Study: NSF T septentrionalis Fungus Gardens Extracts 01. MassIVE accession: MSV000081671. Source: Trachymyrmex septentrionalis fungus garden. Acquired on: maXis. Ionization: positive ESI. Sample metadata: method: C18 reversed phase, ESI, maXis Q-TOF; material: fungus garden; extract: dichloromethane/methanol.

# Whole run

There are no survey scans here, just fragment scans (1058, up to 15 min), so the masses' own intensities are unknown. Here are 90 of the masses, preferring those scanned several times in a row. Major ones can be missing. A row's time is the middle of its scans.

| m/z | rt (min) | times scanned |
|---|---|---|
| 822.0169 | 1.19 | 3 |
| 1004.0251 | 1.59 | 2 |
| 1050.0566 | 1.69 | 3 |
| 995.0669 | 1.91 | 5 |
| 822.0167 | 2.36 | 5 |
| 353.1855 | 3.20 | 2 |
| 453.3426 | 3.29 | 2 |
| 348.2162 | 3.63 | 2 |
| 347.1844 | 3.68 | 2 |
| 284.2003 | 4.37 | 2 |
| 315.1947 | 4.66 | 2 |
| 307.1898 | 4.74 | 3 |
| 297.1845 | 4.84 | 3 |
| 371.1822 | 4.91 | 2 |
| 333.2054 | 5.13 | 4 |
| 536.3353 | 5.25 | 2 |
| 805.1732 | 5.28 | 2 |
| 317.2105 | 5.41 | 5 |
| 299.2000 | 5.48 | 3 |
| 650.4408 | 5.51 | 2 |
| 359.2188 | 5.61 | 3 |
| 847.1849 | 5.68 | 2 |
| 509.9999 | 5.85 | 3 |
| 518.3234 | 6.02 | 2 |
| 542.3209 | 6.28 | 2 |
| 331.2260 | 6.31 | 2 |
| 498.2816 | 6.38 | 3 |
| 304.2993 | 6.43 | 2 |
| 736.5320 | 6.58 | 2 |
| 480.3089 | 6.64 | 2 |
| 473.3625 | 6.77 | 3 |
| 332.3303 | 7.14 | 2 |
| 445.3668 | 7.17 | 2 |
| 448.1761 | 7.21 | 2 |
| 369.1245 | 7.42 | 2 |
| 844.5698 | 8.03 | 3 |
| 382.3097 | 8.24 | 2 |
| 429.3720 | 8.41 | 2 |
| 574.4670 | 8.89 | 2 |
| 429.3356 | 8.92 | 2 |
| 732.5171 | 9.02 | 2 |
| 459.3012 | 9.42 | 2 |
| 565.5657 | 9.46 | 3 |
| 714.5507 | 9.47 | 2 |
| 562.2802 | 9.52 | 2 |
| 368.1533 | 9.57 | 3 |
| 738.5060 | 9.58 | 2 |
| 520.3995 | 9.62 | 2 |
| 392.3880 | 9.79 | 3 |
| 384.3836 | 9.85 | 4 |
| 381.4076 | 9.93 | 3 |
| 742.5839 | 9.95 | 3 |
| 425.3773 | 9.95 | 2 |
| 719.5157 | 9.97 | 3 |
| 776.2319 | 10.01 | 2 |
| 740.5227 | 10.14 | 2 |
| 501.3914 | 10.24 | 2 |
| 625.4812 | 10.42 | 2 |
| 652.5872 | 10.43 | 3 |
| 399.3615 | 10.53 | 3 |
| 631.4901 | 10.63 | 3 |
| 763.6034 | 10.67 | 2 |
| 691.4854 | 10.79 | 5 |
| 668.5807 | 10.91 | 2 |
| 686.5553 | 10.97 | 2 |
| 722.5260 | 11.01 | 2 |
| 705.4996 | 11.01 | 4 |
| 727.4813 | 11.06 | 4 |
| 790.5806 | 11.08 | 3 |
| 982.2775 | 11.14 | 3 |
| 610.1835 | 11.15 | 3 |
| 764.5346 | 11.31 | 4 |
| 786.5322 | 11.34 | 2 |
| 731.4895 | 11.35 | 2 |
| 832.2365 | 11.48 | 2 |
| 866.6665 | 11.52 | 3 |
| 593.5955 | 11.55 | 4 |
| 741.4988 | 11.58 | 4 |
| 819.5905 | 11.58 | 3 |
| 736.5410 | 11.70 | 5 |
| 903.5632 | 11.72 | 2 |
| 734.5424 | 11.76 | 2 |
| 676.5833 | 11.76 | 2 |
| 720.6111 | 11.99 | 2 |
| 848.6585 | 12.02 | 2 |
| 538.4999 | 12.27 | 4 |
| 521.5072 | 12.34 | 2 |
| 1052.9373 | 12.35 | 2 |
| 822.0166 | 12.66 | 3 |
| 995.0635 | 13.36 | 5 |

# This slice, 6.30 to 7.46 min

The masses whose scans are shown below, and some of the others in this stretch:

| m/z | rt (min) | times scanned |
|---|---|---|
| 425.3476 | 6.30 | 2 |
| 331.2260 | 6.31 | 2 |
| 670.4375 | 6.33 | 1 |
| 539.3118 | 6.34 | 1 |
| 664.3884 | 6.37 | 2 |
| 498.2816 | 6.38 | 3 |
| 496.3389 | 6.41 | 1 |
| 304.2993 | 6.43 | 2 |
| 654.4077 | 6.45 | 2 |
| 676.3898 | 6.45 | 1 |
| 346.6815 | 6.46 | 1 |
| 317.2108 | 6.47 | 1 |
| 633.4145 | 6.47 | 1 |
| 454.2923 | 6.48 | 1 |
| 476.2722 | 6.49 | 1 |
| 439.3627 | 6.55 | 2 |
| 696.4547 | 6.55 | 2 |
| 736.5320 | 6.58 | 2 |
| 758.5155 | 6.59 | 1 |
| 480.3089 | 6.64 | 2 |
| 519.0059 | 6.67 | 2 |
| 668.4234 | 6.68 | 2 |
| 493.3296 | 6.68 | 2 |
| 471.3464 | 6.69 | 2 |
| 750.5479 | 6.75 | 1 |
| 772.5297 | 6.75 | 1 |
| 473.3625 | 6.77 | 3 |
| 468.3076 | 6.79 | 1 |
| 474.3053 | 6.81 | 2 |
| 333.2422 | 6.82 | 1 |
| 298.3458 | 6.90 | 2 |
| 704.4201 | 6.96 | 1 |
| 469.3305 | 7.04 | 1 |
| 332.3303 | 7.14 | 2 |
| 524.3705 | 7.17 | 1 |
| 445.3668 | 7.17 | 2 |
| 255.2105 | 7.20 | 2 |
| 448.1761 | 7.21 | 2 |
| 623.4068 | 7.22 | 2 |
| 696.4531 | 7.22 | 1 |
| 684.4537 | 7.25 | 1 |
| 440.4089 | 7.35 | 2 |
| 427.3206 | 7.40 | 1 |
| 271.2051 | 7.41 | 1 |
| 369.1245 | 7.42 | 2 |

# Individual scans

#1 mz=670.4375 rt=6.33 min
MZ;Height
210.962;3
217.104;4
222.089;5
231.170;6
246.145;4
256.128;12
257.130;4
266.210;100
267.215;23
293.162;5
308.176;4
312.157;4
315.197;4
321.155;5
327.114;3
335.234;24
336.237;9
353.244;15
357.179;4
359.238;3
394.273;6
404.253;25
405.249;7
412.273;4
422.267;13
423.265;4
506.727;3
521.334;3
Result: C33H60N5O9+; most likely C33H59N5O9 as [M+H]+. No structure assigned. Confidence 0.93.
Candidates for C33H59N5O9 [M+H]+, with the chance of each:
0.26 Stephensiolide I, CCCCCCCCCCCC(=O)NC1C(=O)NC(CO)C(=O)NC(CO)C(=O)NC(C(C)C)C(=O)NC(C(C)CC)C(=O)OC1C
0.74 not listed
Assigned peaks:
231.170 = C11H23N2O3+
256.128 = C11H18N3O4+
266.210 = C16H28NO2+
315.197 = C20H27O3+
335.234 = C19H31N2O3+
353.244 = C19H33N2O4+
404.253 = C22H34N3O4+
422.267 = C24H38O6+•

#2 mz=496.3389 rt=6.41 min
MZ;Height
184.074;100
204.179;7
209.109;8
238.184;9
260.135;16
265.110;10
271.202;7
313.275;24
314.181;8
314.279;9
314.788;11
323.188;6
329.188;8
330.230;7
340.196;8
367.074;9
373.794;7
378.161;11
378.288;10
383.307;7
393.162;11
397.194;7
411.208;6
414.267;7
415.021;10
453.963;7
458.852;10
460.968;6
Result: Ion formula C24H51NO7P+; adduct and structure open. Confidence 0.97. Likely class: Glycerophospholipids.
Assigned peaks:
184.074 = C5H15NO4P+
313.275 = C19H37O3+ (loss of C5H14NO4P)

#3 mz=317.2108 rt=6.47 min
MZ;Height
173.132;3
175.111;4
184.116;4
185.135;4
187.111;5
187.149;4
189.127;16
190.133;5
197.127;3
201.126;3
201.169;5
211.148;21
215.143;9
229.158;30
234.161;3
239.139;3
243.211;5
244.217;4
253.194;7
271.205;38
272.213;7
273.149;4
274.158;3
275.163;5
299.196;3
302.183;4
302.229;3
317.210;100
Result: C20H29O3+; most likely C20H28O3 as [M+H]+. No structure assigned. Confidence 0.93.
Candidates for C20H28O3 [M+H]+, with the chance of each:
0.19 Pisiferic acid, CC(C)c1cc2c(cc1O)C1(C(=O)O)CCCC(C)(C)C1CC2
0.07 Abiesadine e, CC(C)C1=CCC2C(=C1)C(=O)CC1C(C)(C(=O)O)CCCC21C
0.07 7-oxo-13-epi-pimara-8,15-dien-18-oic acid, C=CC1(C)CCC2=C(C1)C(=O)CC1C(C)(C(=O)O)CCCC21C
0.03 CC(C)C1C=CC2=C(CCC3C(C)(C(=O)O)CCCC23C)C1=O
0.03 CC(C)C1CC2=CCC3C(C)(C(=O)O)CCCC3(C)C2=CC1=O (in silico)
0.61 not listed
Assigned peaks:
173.132 = C13H17+ (loss of C7H12O3)
187.111 = C13H15O+ (loss of C7H14O2)
189.127 = C13H17O+ (loss of C7H12O2)
211.148 = C16H19+ (loss of C4H10O3)
215.143 = C15H19O+ (loss of C5H10O2)
229.158 = C16H21O+ (loss of C4H8O2)
243.211 = C18H27+ (loss of C2H2O3)
271.205 = C19H27O+ (loss of CH2O2)
272.213 = C19H28O+•
273.149 = C17H21O3+ (loss of C3H8)
275.163 = C17H23O3+ (loss of C3H6)
317.210 = precursor

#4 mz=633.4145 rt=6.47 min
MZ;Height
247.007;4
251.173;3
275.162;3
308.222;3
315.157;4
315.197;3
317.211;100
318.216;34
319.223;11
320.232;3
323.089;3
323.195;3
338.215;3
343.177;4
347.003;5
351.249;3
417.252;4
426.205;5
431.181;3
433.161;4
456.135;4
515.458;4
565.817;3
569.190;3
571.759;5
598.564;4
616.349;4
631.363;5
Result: Appears at about the same time as scan 3, and together they fit one molecule, C20H28O3, as [M+H]+ there and [2M+H]+ here. The ion is then C40H57O6+.
Assigned peaks:
315.157 = C19H23O4+
317.211 = C20H29O3+

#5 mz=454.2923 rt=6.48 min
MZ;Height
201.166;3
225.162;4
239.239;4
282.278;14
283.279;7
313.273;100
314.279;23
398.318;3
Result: Fragments are those of a lysophosphatidylethanolamine. Mass fits LPE 16:0, C21H44NO7P, as [M+H]+.
Assigned peaks:
225.162 = C10H26O3P+
282.278 = C18H36NO+ (loss of C3H9O6P)
313.273 = C19H37O3+ (loss of C2H8NO4P)

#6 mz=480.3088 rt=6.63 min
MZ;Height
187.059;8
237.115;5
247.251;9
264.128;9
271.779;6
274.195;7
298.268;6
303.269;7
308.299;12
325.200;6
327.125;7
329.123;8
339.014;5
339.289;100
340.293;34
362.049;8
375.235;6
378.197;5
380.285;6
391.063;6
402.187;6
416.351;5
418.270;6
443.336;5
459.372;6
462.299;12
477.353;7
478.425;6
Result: LPE 18:1, C23H46NO7P, [M+H]+; lysophosphatidylethanolamine by its class-specific fragments. The chain is known only by its carbons and double bonds.
Assigned peaks:
303.269 = C21H35O+
339.289 = C21H39O3+ (loss of C2H8NO4P)
418.270 = C21H41NO5P+ (loss of C2H6O2)
462.299 = C23H45NO6P+ (loss of H2O)

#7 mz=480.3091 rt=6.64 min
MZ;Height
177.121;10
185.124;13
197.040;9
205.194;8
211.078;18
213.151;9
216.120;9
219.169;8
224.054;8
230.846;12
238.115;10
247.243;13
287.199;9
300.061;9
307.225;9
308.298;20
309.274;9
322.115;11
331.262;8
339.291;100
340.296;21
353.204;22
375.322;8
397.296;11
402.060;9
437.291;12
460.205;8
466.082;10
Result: lysophosphatidylethanolamine; LPE 18:1; C23H46NO7P; [M+H]+.
Assigned peaks:
205.194 = C15H25+
331.262 = C22H35O2+

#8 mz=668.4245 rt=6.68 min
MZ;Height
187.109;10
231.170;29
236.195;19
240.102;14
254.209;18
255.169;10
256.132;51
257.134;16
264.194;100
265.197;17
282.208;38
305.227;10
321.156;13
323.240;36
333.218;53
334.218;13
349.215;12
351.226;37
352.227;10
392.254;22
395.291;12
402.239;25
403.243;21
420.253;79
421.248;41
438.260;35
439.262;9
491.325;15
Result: C33H58N5O9+; most likely C33H57N5O9 as [M+H]+. No structure assigned. Confidence 0.96. Likely class: Peptidomimetics.
Candidates for C33H57N5O9 [M+H]+, with the chance of each:
0.27 Stephensiolide F, CCCCCCC=CCCCC(=O)NC1C(=O)NC(CO)C(=O)NC(CO)C(=O)NC(C(C)C)C(=O)NC(C(C)CC)C(=O)OC1C
0.73 not listed
Assigned peaks:
231.170 = C11H23N2O3+
236.195 = C10H26N3O3+
240.102 = C15H14NO2+
255.169 = C13H23N2O3+
256.132 = C16H18NO2+
264.194 = C14H24N4O+•
282.208 = C19H26N2+•
305.227 = C23H29+
321.156 = C15H21N4O4+
333.218 = C19H29N2O3+
349.215 = C24H29O2+
392.254 = C21H34N3O4+
395.291 = C22H39N2O4+
402.239 = C22H32N3O4+
403.243 = C19H35N2O7+
438.260 = C22H36N3O6+

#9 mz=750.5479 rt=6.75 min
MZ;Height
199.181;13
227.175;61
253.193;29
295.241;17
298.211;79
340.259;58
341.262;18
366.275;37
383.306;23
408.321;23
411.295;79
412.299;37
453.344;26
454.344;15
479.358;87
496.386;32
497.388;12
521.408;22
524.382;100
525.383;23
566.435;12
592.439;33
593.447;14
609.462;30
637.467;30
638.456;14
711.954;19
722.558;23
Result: C39H72N7O7+; most likely C39H71N7O7 as [M+H]+. No structure assigned. Confidence 0.97. Likely class: Carboxylic acids and derivatives.
Assigned peaks:
227.175 = C12H23N2O2+
295.241 = C22H31+
298.211 = C13H26N6O2+•
340.259 = C18H34N3O3+
366.275 = C20H36N3O3+
383.306 = C25H39N2O+
408.321 = C23H42N3O3+
453.344 = C24H45N4O4+
479.358 = C26H47N4O4+
496.386 = C26H50N5O4+
592.439 = C27H58N7O7+ (loss of C12H14)

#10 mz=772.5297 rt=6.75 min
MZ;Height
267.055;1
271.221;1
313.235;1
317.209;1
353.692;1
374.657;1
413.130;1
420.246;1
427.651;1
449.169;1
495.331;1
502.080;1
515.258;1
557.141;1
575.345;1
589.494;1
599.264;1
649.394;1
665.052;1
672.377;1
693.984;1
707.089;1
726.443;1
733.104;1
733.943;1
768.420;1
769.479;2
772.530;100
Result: Elutes with scan 9, and the two masses fit one molecule, C39H71N7O7, as [M+H]+ there and [M+Na]+ here. That would make the ion C39H71N7NaO7+.

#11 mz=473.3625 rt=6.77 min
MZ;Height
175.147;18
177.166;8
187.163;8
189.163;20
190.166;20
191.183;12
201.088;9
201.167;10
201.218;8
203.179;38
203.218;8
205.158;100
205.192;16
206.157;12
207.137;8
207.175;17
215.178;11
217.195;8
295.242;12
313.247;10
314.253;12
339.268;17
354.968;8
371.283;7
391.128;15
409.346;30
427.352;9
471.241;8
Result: Ion formula C30H49O4+; adduct and structure open. Confidence 1.00. Likely class: Prenol lipids.
Candidates for C30H48O4 [M+H]+, with the chance of each:
0.24 Maslinic acid, CC1(C)CCC2(C(=O)O)CCC3(C)C(=CCC4C5(C)CC(O)C(O)C(C)(C)C5CCC43C)C2C1
0.15 Corosolic acid, CC1CCC2(C(=O)O)CCC3(C)C(=CCC4C5(C)CC(O)C(O)C(C)(C)C5CCC43C)C2C1C
0.11 Echinocystic acid, CC1(C)CCC2(C(=O)O)C(O)CC3(C)C(=CCC4C5(C)CCC(O)C(C)(C)C5CCC43C)C2C1
0.50 not listed
Assigned peaks:
175.147 = C13H19+
189.163 = C14H21+
203.179 = C15H23+
205.158 = C14H21O+
207.175 = C14H23O+
215.178 = C16H23+
217.195 = C16H25+
295.242 = C22H31+ (loss of C8H18O4)
339.268 = C24H35O+ (loss of C6H14O3)
409.346 = C29H45O+ (loss of CH2O2 + H2O)

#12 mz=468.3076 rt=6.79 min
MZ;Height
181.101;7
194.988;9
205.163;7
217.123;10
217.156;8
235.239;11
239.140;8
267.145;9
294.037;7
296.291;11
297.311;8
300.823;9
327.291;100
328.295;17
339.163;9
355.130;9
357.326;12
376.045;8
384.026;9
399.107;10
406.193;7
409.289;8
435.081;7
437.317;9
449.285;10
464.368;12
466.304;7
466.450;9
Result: [M+H]+ of LPE 17:0, C22H46NO7P (rule-based lipid annotation). The spectrum gives chain length, not branching or attachment site.
Assigned peaks:
181.101 = C14H13+
217.123 = C14H17O2+
239.140 = C10H24O4P+

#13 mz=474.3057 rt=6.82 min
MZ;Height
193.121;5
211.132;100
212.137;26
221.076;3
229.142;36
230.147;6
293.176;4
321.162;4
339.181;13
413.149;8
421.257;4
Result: C24H44NO8+; most likely C24H40O8 as [M+NH4]+. No structure assigned. Confidence 0.94.
Assigned peaks:
211.132 = C12H19O3+
229.142 = C12H21O4+
421.257 = C24H37O6+ (loss of 2 H2O + NH3)

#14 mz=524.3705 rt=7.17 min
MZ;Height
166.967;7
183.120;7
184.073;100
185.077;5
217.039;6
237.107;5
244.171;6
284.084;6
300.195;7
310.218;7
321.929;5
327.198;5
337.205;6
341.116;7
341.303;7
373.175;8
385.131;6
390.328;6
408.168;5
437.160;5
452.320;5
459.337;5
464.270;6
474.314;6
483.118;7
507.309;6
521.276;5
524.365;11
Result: Ion formula C26H55NO7P+; adduct and structure open. Confidence 0.99. Likely class: Glycerophospholipids.
Assigned peaks:
184.073 = C5H15NO4P+
300.195 = C12H31NO5P+
341.303 = C21H41O3+ (loss of C5H14NO4P)
524.365 = precursor

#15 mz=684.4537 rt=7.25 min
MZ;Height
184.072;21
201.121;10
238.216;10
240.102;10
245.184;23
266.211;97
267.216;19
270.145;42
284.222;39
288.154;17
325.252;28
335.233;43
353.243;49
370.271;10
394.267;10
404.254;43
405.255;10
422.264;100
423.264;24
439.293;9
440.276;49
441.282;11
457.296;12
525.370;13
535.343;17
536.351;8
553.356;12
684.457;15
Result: C34H62N5O9+; most likely C34H61N5O9 as [M+H]+. No structure assigned. Confidence 0.97. Likely class: Peptidomimetics.
Assigned peaks:
184.072 = C7H10N3O3+
238.216 = C15H28NO+
240.102 = C15H14NO2+
266.211 = C16H28NO2+
270.145 = C12H20N3O4+
284.222 = C16H30NO3+
288.154 = C12H22N3O5+
325.252 = C23H33O+
335.233 = C19H31N2O3+
353.243 = C19H33N2O4+
404.254 = C22H34N3O4+
422.264 = C22H36N3O5+
440.276 = C22H38N3O6+
525.370 = C32H49N2O4+
684.457 = precursor

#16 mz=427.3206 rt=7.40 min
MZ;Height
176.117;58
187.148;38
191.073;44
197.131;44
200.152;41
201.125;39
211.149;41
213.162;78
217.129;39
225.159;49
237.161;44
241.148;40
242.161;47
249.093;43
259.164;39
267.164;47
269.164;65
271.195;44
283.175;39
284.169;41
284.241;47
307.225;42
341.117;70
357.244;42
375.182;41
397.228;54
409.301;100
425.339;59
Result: Tentative composition C28H43O3+. Much of the strong signal is not assigned to this ion.

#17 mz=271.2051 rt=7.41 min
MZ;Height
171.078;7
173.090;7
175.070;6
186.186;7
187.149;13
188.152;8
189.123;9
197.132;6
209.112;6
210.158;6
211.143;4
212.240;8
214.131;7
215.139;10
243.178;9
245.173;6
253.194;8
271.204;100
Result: Tentative composition C19H27O+.

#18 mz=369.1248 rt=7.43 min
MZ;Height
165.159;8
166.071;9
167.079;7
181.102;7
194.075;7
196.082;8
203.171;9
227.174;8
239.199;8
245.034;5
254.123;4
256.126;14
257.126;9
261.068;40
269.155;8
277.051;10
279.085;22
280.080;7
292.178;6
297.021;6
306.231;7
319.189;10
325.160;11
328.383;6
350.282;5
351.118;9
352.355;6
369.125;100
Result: Ion formula C21H22O4P+; adduct and structure open. This scan alone may not settle the call.

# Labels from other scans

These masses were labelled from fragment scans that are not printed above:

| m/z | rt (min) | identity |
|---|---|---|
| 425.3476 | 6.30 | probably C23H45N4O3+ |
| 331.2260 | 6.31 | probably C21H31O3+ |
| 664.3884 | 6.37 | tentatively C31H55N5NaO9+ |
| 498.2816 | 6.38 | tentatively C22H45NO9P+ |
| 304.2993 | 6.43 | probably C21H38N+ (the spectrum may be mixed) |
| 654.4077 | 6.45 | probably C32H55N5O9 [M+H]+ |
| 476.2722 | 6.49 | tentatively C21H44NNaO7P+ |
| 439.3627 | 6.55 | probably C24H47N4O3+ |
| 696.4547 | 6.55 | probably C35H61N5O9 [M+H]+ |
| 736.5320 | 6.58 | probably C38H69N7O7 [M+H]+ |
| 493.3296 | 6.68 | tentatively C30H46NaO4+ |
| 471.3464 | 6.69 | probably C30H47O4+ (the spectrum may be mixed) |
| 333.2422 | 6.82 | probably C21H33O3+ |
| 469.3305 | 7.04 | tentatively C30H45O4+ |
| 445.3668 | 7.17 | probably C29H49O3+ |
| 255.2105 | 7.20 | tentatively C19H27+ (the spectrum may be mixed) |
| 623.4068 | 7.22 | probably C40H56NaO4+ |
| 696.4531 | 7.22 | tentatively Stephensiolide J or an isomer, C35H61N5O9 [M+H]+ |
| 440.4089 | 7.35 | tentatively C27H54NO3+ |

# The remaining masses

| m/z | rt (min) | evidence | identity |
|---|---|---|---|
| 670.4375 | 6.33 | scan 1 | probably C33H59N5O9 [M+H]+ |
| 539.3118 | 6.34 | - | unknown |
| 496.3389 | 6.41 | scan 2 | C24H51NO7P+ |
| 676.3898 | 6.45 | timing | probably [M+Na]+ of the molecule that gives 654.4077 (C32H55N5O9) |
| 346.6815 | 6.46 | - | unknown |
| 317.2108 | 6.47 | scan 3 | probably C20H28O3 [M+H]+ |
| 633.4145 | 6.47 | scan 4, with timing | probably [2M+H]+ of the molecule that gives 317.2108 (C20H28O3) |
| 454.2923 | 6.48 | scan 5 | LPE 16:0, C21H44NO7P [M+H]+ |
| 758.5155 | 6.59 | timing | probably [M+Na]+ of the molecule that gives 736.5320 (C38H69N7O7) |
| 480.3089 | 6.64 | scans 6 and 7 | LPE 18:1, C23H46NO7P [M+H]+ |
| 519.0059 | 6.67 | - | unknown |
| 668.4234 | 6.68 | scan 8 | probably C33H57N5O9 [M+H]+ |
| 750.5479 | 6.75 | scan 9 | probably C39H71N7O7 [M+H]+ |
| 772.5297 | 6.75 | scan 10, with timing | probably [M+Na]+ of the molecule that gives 750.5479 (C39H71N7O7) |
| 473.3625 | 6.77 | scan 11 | C30H49O4+ |
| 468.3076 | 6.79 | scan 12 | LPE 17:0, C22H46NO7P [M+H]+ |
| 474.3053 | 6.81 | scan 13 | probably C24H40O8 [M+NH4]+ |
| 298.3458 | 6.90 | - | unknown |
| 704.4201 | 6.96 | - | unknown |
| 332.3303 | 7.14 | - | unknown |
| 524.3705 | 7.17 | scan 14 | C26H55NO7P+ |
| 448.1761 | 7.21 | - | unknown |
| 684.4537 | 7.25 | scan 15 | probably C34H61N5O9 [M+H]+ |
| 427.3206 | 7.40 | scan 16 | tentatively C28H43O3+ (the spectrum may be mixed) |
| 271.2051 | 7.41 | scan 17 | tentatively C19H27O+ |
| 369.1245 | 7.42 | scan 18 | probably C21H22O4P+ |

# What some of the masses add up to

- At 6.45 min, 2 masses probably come from one molecule, C32H55N5O9: 654.4077 [M+H]+ and 676.3898 [M+Na]+.
- At 6.47 min, 2 masses probably come from one molecule, C20H28O3: 317.2108 [M+H]+ and 633.4145 [2M+H]+.
- At 6.58 min, 2 masses probably come from one molecule, C38H69N7O7: 736.5320 [M+H]+ and 758.5155 [M+Na]+.
- At 6.75 min, 2 masses probably come from one molecule, C39H71N7O7: 750.5479 [M+H]+ and 772.5297 [M+Na]+.